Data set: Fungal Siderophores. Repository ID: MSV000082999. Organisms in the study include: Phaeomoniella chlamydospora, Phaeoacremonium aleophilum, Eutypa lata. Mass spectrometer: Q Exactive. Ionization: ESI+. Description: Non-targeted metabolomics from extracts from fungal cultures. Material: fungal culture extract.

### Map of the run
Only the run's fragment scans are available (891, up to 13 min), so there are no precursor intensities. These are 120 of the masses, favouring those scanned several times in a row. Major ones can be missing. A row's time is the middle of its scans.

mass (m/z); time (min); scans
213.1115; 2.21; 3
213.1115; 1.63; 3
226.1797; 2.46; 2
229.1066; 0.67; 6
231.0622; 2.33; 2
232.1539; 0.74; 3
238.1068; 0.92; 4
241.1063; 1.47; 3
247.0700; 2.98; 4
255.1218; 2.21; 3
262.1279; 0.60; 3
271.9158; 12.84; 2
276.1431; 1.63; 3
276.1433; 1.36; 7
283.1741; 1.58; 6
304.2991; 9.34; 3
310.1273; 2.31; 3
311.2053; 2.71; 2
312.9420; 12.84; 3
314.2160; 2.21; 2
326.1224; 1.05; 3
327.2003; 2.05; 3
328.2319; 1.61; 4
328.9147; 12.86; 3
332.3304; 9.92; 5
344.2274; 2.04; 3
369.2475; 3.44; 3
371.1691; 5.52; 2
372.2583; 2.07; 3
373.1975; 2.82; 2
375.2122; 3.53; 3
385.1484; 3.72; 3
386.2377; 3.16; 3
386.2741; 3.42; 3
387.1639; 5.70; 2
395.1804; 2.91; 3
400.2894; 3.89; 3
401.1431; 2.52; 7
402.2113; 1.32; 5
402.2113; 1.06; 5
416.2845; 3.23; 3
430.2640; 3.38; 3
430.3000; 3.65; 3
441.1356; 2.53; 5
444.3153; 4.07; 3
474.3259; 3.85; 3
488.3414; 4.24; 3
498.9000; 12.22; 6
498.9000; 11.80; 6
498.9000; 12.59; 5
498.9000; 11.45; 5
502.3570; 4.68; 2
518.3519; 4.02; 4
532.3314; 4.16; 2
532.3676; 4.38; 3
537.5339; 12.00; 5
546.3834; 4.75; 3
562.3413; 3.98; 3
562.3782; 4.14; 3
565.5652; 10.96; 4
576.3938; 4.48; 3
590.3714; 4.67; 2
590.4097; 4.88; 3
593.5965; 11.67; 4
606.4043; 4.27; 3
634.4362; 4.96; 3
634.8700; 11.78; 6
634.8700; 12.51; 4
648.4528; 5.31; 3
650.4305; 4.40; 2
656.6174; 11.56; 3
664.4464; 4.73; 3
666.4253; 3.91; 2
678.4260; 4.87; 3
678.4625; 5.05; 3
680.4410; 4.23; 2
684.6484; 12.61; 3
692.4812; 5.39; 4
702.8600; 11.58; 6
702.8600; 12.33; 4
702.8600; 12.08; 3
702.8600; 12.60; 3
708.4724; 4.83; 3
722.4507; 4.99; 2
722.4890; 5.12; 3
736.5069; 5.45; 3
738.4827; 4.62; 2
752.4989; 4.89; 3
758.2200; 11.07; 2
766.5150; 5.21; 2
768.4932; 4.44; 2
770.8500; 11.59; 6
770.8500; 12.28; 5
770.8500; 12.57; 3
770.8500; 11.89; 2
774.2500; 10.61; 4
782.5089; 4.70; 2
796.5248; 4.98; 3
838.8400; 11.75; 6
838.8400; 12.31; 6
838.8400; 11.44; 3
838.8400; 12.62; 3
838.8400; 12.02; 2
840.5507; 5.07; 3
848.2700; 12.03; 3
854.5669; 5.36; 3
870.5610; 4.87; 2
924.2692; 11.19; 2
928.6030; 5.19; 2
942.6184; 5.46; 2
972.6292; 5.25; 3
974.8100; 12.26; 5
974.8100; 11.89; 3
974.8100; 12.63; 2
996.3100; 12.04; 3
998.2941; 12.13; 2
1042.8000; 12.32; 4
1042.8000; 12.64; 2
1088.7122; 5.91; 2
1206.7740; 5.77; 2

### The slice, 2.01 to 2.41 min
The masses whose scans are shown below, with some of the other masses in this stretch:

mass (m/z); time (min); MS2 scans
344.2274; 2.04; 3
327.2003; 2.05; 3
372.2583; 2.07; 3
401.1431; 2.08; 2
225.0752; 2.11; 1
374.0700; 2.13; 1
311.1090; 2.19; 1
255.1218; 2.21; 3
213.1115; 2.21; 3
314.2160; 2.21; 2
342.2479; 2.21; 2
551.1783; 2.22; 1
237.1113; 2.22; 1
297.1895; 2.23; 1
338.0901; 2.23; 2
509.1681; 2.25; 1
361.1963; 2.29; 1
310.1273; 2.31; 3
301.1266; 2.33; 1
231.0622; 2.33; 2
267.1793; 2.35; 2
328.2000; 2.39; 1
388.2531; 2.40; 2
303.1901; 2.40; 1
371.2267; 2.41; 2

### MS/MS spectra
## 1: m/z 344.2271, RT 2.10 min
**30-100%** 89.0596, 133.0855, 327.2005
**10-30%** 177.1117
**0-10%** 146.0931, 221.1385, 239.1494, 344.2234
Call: [M+NH4]+ of C14H30O8: heptaethylene glycol, OCCOCCOCCOCCOCCOCCOCCO. Likely class: Organooxygen compounds.
Ranked candidates for C14H30O8 [M+NH4]+: heptaethylene glycol, OCCOCCOCCOCCOCCOCCOCCO, p=0.95; not listed, p=0.05
Fragment ions: 344.2234 C14H34NO8+ (precursor); 327.2005 C14H31O8+ loss of NH3; 239.1494 C10H23O6+ loss of C4H11NO2; 89.0596 C4H9O2+

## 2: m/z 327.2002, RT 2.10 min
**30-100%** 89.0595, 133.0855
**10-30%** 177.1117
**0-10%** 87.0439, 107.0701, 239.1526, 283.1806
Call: Elutes with scan 1, and the two masses fit one molecule, C14H30O8, as [M+NH4]+ there and [M+H]+ here. So this ion is probably C14H31O8+.
Fragment ions: 89.0595 C4H9O2+

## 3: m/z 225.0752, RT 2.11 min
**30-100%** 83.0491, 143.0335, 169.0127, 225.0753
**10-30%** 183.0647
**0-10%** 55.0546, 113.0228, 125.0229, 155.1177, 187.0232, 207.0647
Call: Likely formula C11H12O5 ([M+H]+, ion C11H13O5+).
Fragment ions: 225.0753 C11H13O5+ (precursor); 207.0647 C11H11O4+ loss of H2O; 183.0647 C9H11O4+ loss of C2H2O; 169.0127 C7H5O5+ loss of C4H8; 143.0335 C6H7O4+ loss of C5H6O; 125.0229 C6H5O3+ loss of C5H8O2; 83.0491 C5H7O+ loss of C6H6O4; 55.0546 C4H7+ loss of C7H6O5

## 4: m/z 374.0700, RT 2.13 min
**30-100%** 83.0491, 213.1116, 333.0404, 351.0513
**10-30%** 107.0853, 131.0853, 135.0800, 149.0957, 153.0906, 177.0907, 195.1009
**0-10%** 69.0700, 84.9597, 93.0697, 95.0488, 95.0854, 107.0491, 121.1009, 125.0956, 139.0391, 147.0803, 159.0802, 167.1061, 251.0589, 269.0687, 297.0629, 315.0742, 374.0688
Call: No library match. No formula scored well. Fragments with one fitting formula: 149.0957 C10H13O+, 135.0800 C9H11O+, 131.0853 C10H11+, 121.1009 C9H13+, 107.0853 C8H11+, 95.0488 C6H7O+, 93.0697 C7H9+, 83.0491 C5H7O+, 69.0700 C5H9+.

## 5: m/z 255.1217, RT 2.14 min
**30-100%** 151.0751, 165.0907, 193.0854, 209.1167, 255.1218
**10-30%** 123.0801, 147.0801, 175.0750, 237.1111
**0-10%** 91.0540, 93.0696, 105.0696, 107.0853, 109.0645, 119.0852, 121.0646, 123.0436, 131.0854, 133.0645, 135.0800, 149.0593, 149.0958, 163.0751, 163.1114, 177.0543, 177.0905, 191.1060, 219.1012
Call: Level 3: related to the [M+H]+ ion of 7,8-dihydroxy-3,5,7-trimethyl-8,8a-dihydro-1H-isochromen-6(7H)-one, CC1=CC2=C(C)C(=O)C(C)(O)C(O)C2CO1, with +CH2O (+30.0106 Da). So [M+H]+ of C13H18O5. Treat the relationship as a lead only.
Fragment ions: 255.1218 C13H19O5+ (precursor); 237.1111 C13H17O4+ loss of H2O; 219.1012 C13H15O3+ loss of 2 H2O; 209.1167 C12H17O3+ loss of CH2O2; 193.0854 C11H13O3+ loss of C2H6O2; 191.1060 C12H15O2+ loss of CH2O2 + H2O; 177.0905 C11H13O2+ loss of C2H6O3; 175.0750 C11H11O2+; 165.0907 C10H13O2+ loss of C3H6O3; 163.1114 C11H15O+ loss of C2H4O4; 163.0751 C10H11O2+ loss of C3H8O3; 151.0751 C9H11O2+ loss of C4H8O3; 149.0958 C10H13O+ loss of C3H6O4; 149.0593 C9H9O2+ loss of C4H10O3; 147.0801 C10H11O+ loss of C3H8O4; 135.0800 C9H11O+ loss of C4H8O4; 133.0645 C9H9O+ loss of C4H10O4; 131.0854 C10H11+ loss of C3H8O5; 123.0801 C8H11O+ loss of C5H8O4; 121.0646 C8H9O+ loss of C5H10O4; 119.0852 C9H11+ loss of C4H8O5; 109.0645 C7H9O+ loss of C6H10O4; 107.0853 C8H11+ loss of C5H8O5; 105.0696 C8H9+ loss of C5H10O5; 93.0696 C7H9+ loss of C6H10O5; 91.0540 C7H7+ loss of C6H12O5

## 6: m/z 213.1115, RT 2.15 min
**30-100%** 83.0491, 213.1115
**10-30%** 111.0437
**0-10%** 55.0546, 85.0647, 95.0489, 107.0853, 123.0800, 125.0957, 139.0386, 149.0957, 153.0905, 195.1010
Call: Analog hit: a known compound | CC(=O)CCCCC(=O)CCCCC(=O)O | [M+H-H2O]+ | delta +1.9793 | +O -CH2. That gives C11H17O4+. The scaffold is a hypothesis.
Fragment ions: 213.1115 C11H17O4+ (precursor); 195.1010 C11H15O3+ loss of H2O; 153.0905 C9H13O2+ loss of C2H4O2; 149.0957 C10H13O+ loss of CH2O2 + H2O; 123.0800 C8H11O+ loss of C3H6O3; 111.0437 C6H7O2+ loss of C5H10O2; 107.0853 C8H11+ loss of C3H6O4; 95.0489 C6H7O+ loss of C5H10O3; 85.0647 C5H9O+ loss of C6H8O3; 83.0491 C5H7O+ loss of C6H10O3; 55.0546 C4H7+ loss of C7H10O4

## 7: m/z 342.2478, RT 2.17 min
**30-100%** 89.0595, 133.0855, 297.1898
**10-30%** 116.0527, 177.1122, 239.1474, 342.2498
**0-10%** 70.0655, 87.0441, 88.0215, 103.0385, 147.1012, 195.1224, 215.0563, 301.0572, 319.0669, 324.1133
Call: Tentative composition C15H36NO7+.
Ranked candidates for C15H32O7 [M+NH4]+: CCCOCCOCCOCCOCCOCCOCCO, p=0.19; CC(C)OCCOCCOCCOCCOCCOCCO, p=0.10; not listed, p=0.71
Fragment ions: 342.2498 C15H36NO7+ (precursor); 297.1898 C13H29O7+ loss of C2H7N; 195.1224 C8H19O5+ loss of C7H17NO2; 89.0595 C4H9O2+

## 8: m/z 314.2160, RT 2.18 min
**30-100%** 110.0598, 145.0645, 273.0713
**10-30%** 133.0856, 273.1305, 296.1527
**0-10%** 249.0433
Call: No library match. No formula scored well. Fragments with one fitting formula: 110.0598 C6H8NO+.

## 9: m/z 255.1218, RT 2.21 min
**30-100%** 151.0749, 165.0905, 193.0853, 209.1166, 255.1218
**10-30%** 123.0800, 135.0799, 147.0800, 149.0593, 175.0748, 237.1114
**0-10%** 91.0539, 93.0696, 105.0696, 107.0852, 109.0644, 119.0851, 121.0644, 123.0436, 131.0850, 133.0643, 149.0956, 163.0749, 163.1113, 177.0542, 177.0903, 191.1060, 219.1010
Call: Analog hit: 7,8-dihydroxy-3,5,7-trimethyl-8,8a-dihydro-1H-isochromen-6(7H)-one | CC1=CC2=C(C)C(=O)C(C)(O)C(O)C2CO1 | [M+H]+ | delta +30.0106 | +CH2O. Formula C13H18O5, [M+H]+. The formula is firmer than the structure.
Fragment ions: 255.1218 C13H19O5+ (precursor); 237.1114 C13H17O4+ loss of H2O; 219.1010 C13H15O3+ loss of 2 H2O; 209.1166 C12H17O3+ loss of CH2O2; 193.0853 C11H13O3+ loss of C2H6O2; 191.1060 C12H15O2+ loss of CH2O2 + H2O; 177.0903 C11H13O2+ loss of C2H6O3; 175.0748 C11H11O2+; 165.0905 C10H13O2+ loss of C3H6O3; 163.1113 C11H15O+ loss of C2H4O4; 163.0749 C10H11O2+ loss of C3H8O3; 151.0749 C9H11O2+ loss of C4H8O3; 149.0956 C10H13O+ loss of C3H6O4; 149.0593 C9H9O2+ loss of C4H10O3; 147.0800 C10H11O+ loss of C3H8O4; 135.0799 C9H11O+ loss of C4H8O4; 133.0643 C9H9O+ loss of C4H10O4; 131.0850 C10H11+ loss of C3H8O5; 123.0800 C8H11O+ loss of C5H8O4; 121.0644 C8H9O+ loss of C5H10O4; 119.0851 C9H11+ loss of C4H8O5; 109.0644 C7H9O+ loss of C6H10O4; 107.0852 C8H11+ loss of C5H8O5; 105.0696 C8H9+ loss of C5H10O5; 93.0696 C7H9+ loss of C6H10O5; 91.0539 C7H7+ loss of C6H12O5

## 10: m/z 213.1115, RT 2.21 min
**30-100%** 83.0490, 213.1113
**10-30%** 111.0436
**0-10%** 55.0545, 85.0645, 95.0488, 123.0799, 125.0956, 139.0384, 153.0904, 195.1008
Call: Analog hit: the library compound | CC(=O)CCCCC(=O)CCCCC(=O)O | [M+H-H2O]+ | delta +1.9793 | +O -CH2. Ion formula C11H17O4+. The formula is firmer than the structure.
Fragment ions: 213.1113 C11H17O4+ (precursor); 195.1008 C11H15O3+ loss of H2O; 153.0904 C9H13O2+ loss of C2H4O2; 123.0799 C8H11O+ loss of C3H6O3; 111.0436 C6H7O2+ loss of C5H10O2; 95.0488 C6H7O+ loss of C5H10O3; 85.0645 C5H9O+ loss of C6H8O3; 83.0490 C5H7O+ loss of C6H10O3; 55.0545 C4H7+ loss of C7H10O4

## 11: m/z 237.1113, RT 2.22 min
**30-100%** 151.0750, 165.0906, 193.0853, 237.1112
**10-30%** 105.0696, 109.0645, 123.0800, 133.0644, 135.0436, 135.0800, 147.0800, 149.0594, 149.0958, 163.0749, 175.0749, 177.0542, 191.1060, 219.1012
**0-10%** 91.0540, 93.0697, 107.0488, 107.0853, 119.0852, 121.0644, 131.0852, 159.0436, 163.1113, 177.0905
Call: Comes out with scan 5, and the two masses fit one molecule, C13H18O5, as [M+H]+ there and [M+H-H2O]+ here. The ion is then C13H17O4+.
Fragment ions: 237.1112 C13H17O4+ (precursor); 219.1012 C13H15O3+ loss of H2O; 193.0853 C11H13O3+ loss of C2H4O; 191.1060 C12H15O2+ loss of CH2O2; 177.0905 C11H13O2+ loss of C2H4O2; 177.0542 C10H9O3+ loss of C3H8O; 175.0749 C11H11O2+ loss of C2H6O2; 165.0906 C10H13O2+ loss of C3H4O2; 163.1113 C11H15O+ loss of C2H2O3; 163.0749 C10H11O2+ loss of C3H6O2; 159.0436 C10H7O2+; 151.0750 C9H11O2+ loss of C4H6O2; 149.0958 C10H13O+ loss of C3H4O3; 149.0594 C9H9O2+ loss of C4H8O2; 147.0800 C10H11O+ loss of C3H6O3; 135.0800 C9H11O+ loss of C4H6O3; 135.0436 C8H7O2+ loss of C5H10O2; 133.0644 C9H9O+ loss of C4H8O3; 131.0852 C10H11+ loss of C3H6O4; 123.0800 C8H11O+ loss of C5H6O3; 121.0644 C8H9O+ loss of C5H8O3; 119.0852 C9H11+ loss of C4H6O4; 109.0645 C7H9O+ loss of C6H8O3; 107.0853 C8H11+ loss of C5H6O4; 107.0488 C7H7O+ loss of C6H10O3; 105.0696 C8H9+ loss of C5H8O4; 93.0697 C7H9+ loss of C6H8O4; 91.0540 C7H7+ loss of C6H10O4

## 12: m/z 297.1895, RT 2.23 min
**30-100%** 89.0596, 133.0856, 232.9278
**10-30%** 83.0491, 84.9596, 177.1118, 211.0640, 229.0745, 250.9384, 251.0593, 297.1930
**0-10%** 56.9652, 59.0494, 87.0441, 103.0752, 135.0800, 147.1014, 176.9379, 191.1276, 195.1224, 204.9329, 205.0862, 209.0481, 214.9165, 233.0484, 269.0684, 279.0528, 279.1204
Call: Likely formula C13H28O7 ([M+H]+, ion C13H29O7+). Likely class: Organooxygen compounds.
Ranked candidates for C13H28O7 [M+H]+: OCCCOCCOCCOCCOCCOCCO, p=0.14; hexaethylene glycol monomethyl ether, COCCOCCOCCOCCOCCOCCO, p=0.12; CC(CO)OCCOCCOCCOCCOCCO (in silico), p=0.08; CC(O)COCCOCCOCCOCCOCCO, p=0.07; not listed, p=0.59
Fragment ions: 297.1930 C13H29O7+ (precursor); 195.1224 C8H19O5+ loss of C5H10O2; 147.1014 C7H15O3+ loss of C6H14O4; 135.0800 C9H11O+; 103.0752 C5H11O2+ loss of C8H18O5; 89.0596 C4H9O2+; 87.0441 C4H7O2+; 83.0491 C5H7O+; 59.0494 C3H7O+

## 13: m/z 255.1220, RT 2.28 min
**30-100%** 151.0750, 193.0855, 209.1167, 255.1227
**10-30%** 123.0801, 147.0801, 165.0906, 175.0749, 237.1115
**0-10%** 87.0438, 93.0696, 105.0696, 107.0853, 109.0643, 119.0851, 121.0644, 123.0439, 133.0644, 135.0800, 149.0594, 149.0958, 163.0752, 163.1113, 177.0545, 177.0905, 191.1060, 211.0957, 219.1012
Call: Likely formula C13H18O5 ([M+H]+, ion C13H19O5+). Likely class: Azaphilones.
Ranked candidates for C13H18O5 [M+H]+: CC(O)CC1=CC2=CC(=O)C(C)(O)C(O)C2CO1 (in silico), p=0.10; not listed, p=0.90
Fragment ions: 255.1227 C13H19O5+ (precursor); 237.1115 C13H17O4+ loss of H2O; 219.1012 C13H15O3+ loss of 2 H2O; 211.0957 C11H15O4+ loss of C2H4O; 209.1167 C12H17O3+ loss of CH2O2; 193.0855 C11H13O3+ loss of C2H6O2; 191.1060 C12H15O2+ loss of CH2O2 + H2O; 177.0905 C11H13O2+ loss of C2H6O3; 177.0545 C10H9O3+; 175.0749 C11H11O2+; 165.0906 C10H13O2+ loss of C3H6O3; 163.1113 C11H15O+ loss of C2H4O4; 163.0752 C10H11O2+ loss of C3H8O3; 151.0750 C9H11O2+ loss of C4H8O3; 149.0958 C10H13O+ loss of C3H6O4; 149.0594 C9H9O2+ loss of C4H10O3; 147.0801 C10H11O+ loss of C3H8O4; 135.0800 C9H11O+ loss of C4H8O4; 133.0644 C9H9O+ loss of C4H10O4; 123.0801 C8H11O+ loss of C5H8O4; 123.0439 C7H7O2+ loss of C6H12O3; 121.0644 C8H9O+ loss of C5H10O4; 119.0851 C9H11+ loss of C4H8O5; 109.0643 C7H9O+ loss of C6H10O4; 107.0853 C8H11+ loss of C5H8O5; 105.0696 C8H9+ loss of C5H10O5; 93.0696 C7H9+ loss of C6H10O5; 87.0438 C4H7O2+ loss of C9H12O3

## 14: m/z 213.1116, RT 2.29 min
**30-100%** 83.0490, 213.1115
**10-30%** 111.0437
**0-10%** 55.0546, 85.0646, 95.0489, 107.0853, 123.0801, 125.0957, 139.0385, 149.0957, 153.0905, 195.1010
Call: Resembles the [M+H-H2O]+ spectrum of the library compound (CC(=O)CCCCC(=O)CCCCC(=O)O, m/z 211.1329); the precursor differs by +O -CH2. Ion formula C11H17O4+. The scaffold is a hypothesis.
Fragment ions: 213.1115 C11H17O4+ (precursor); 195.1010 C11H15O3+ loss of H2O; 153.0905 C9H13O2+ loss of C2H4O2; 149.0957 C10H13O+ loss of CH2O2 + H2O; 123.0801 C8H11O+ loss of C3H6O3; 111.0437 C6H7O2+ loss of C5H10O2; 107.0853 C8H11+ loss of C3H6O4; 95.0489 C6H7O+ loss of C5H10O3; 85.0646 C5H9O+ loss of C6H8O3; 83.0490 C5H7O+ loss of C6H10O3; 55.0546 C4H7+ loss of C7H10O4

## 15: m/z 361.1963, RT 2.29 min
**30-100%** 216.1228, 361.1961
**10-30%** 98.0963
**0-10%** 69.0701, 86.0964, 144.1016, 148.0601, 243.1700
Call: Likely formula C16H28N2O7 ([M+H]+, ion C16H29N2O7+). Likely class: Carboxylic acids and derivatives.
Fragment ions: 361.1961 C16H29N2O7+ (precursor); 216.1228 C10H18NO4+ loss of C6H11NO3; 144.1016 C7H14NO2+; 98.0963 C6H12N+

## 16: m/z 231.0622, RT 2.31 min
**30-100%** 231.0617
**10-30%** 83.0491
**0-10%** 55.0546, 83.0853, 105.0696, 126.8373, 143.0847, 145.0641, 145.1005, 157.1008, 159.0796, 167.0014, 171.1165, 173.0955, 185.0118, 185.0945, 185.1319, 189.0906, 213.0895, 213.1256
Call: Likely formula C11H12O4 ([M+Na]+, ion C11H12NaO4+). Likely class: Benzopyrans. Another ion of the same compound would help confirm this.
Fragment ions: 231.0617 C11H12NaO4+ (precursor); 145.0641 C10H9O+ loss of CH3NaO3; 83.0491 C5H7O+ loss of C6H5NaO3

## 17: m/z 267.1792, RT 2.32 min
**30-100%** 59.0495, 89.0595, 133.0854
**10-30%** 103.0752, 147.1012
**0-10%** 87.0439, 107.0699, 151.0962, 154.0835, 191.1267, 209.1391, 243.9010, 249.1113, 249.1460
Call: Likely formula C12H26O6 ([M+H]+, ion C12H27O6+). Likely class: Organooxygen compounds.
Ranked candidates for C12H26O6 [M+H]+: CC(O)COCCOCCOCCOCC(C)O, p=0.08; CC(CO)OCCOCCOCCOC(C)CO, p=0.05; OCCCOCCOCCOCCOCCCO, p=0.05; CC(CO)OCC(C)OCCOCCOCCO (in silico), p=0.04; CC(O)COC(C)COCCOCCOCCO (in silico), p=0.03; not listed, p=0.75
Fragment ions: 147.1012 C7H15O3+ loss of C5H12O3; 103.0752 C5H11O2+ loss of C7H16O4; 89.0595 C4H9O2+ loss of C8H18O4; 87.0439 C4H7O2+; 59.0495 C3H7O+

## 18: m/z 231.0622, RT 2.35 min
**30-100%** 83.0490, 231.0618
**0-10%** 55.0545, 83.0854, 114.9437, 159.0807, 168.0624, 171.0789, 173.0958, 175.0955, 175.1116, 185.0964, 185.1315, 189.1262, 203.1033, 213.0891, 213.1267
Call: Likely formula C11H12O4 ([M+Na]+, ion C11H12NaO4+). Likely class: Benzopyrans. Another ion of the same compound would help confirm this.
Fragment ions: 231.0618 C11H12NaO4+ (precursor); 83.0490 C5H7O+ loss of C6H5NaO3; 55.0545 C4H7+ loss of C7H5NaO4

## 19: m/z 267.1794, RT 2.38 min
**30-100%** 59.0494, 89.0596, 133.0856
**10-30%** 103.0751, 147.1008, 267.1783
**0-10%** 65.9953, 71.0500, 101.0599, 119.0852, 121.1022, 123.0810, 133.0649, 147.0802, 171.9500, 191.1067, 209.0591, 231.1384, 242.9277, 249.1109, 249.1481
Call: Likely formula C12H26O6 ([M+H]+, ion C12H27O6+). Likely class: Organooxygen compounds.
Ranked candidates for C12H26O6 [M+H]+: CC(O)COCCOCCOCCOCC(C)O, p=0.08; CC(CO)OCCOCCOCCOC(C)CO, p=0.05; OCCCOCCOCCOCCOCCCO, p=0.05; CC(CO)OCC(C)OCCOCCOCCO (in silico), p=0.04; CC(O)COC(C)COCCOCCOCCO (in silico), p=0.03; not listed, p=0.75
Fragment ions: 267.1783 C12H27O6+ (precursor); 147.1008 C7H15O3+ loss of C5H12O3; 133.0649 C9H9O+; 103.0751 C5H11O2+ loss of C7H16O4; 101.0599 C5H9O2+; 89.0596 C4H9O2+ loss of C8H18O4; 59.0494 C3H7O+

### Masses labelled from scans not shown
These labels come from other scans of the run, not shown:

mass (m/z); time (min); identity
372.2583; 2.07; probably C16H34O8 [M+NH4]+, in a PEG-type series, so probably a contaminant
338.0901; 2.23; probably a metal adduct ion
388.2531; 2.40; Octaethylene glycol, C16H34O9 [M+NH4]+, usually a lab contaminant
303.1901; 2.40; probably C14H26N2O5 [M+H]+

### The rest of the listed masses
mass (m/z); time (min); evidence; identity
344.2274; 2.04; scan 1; heptaethylene glycol, C14H30O8 [M+NH4]+, usually a lab contaminant
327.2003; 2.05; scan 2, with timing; probably [M+H]+ of the molecule that gives 344.2274 (heptaethylene glycol), usually a lab contaminant
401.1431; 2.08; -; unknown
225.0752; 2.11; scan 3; probably C11H12O5 [M+H]+
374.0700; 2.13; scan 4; unknown
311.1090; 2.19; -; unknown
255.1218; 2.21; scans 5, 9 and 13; probably C13H18O5 [M+H]+
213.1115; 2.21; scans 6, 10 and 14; C11H17O4+
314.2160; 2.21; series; likely a PEG-type polymer or detergent, one of a series with steps of C2H4O
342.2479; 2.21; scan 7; tentatively C15H36NO7+, in a PEG-type series, so probably a contaminant
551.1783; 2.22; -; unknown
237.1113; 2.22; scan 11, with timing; probably [M+H-H2O]+ of the molecule that gives 255.1218 (C13H18O5)
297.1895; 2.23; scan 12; probably C13H28O7 [M+H]+
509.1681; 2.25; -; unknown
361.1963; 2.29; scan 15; probably C16H28N2O7 [M+H]+
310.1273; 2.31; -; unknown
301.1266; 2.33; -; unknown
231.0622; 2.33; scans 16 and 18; probably C11H12O4 [M+Na]+
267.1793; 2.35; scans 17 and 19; probably C12H26O6 [M+H]+, in a PEG-type series, so probably a contaminant
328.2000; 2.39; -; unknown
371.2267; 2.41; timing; probably [M+H]+ of the molecule that gives 388.2531 (Octaethylene glycol), usually a lab contaminant

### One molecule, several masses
- At 2.04 min, 2 masses probably come from one molecule, heptaethylene glycol (C14H30O8), usually a lab contaminant: 344.2274 [M+NH4]+ and 327.2003 [M+H]+.
- At 2.21 min, 2 masses probably come from one molecule, C13H18O5: 255.1218 [M+H]+ and 237.1113 [M+H-H2O]+.
- At 2.40 min, 2 masses probably come from one molecule, Octaethylene glycol (C16H34O9), usually a lab contaminant: 388.2531 [M+NH4]+ and 371.2267 [M+H]+.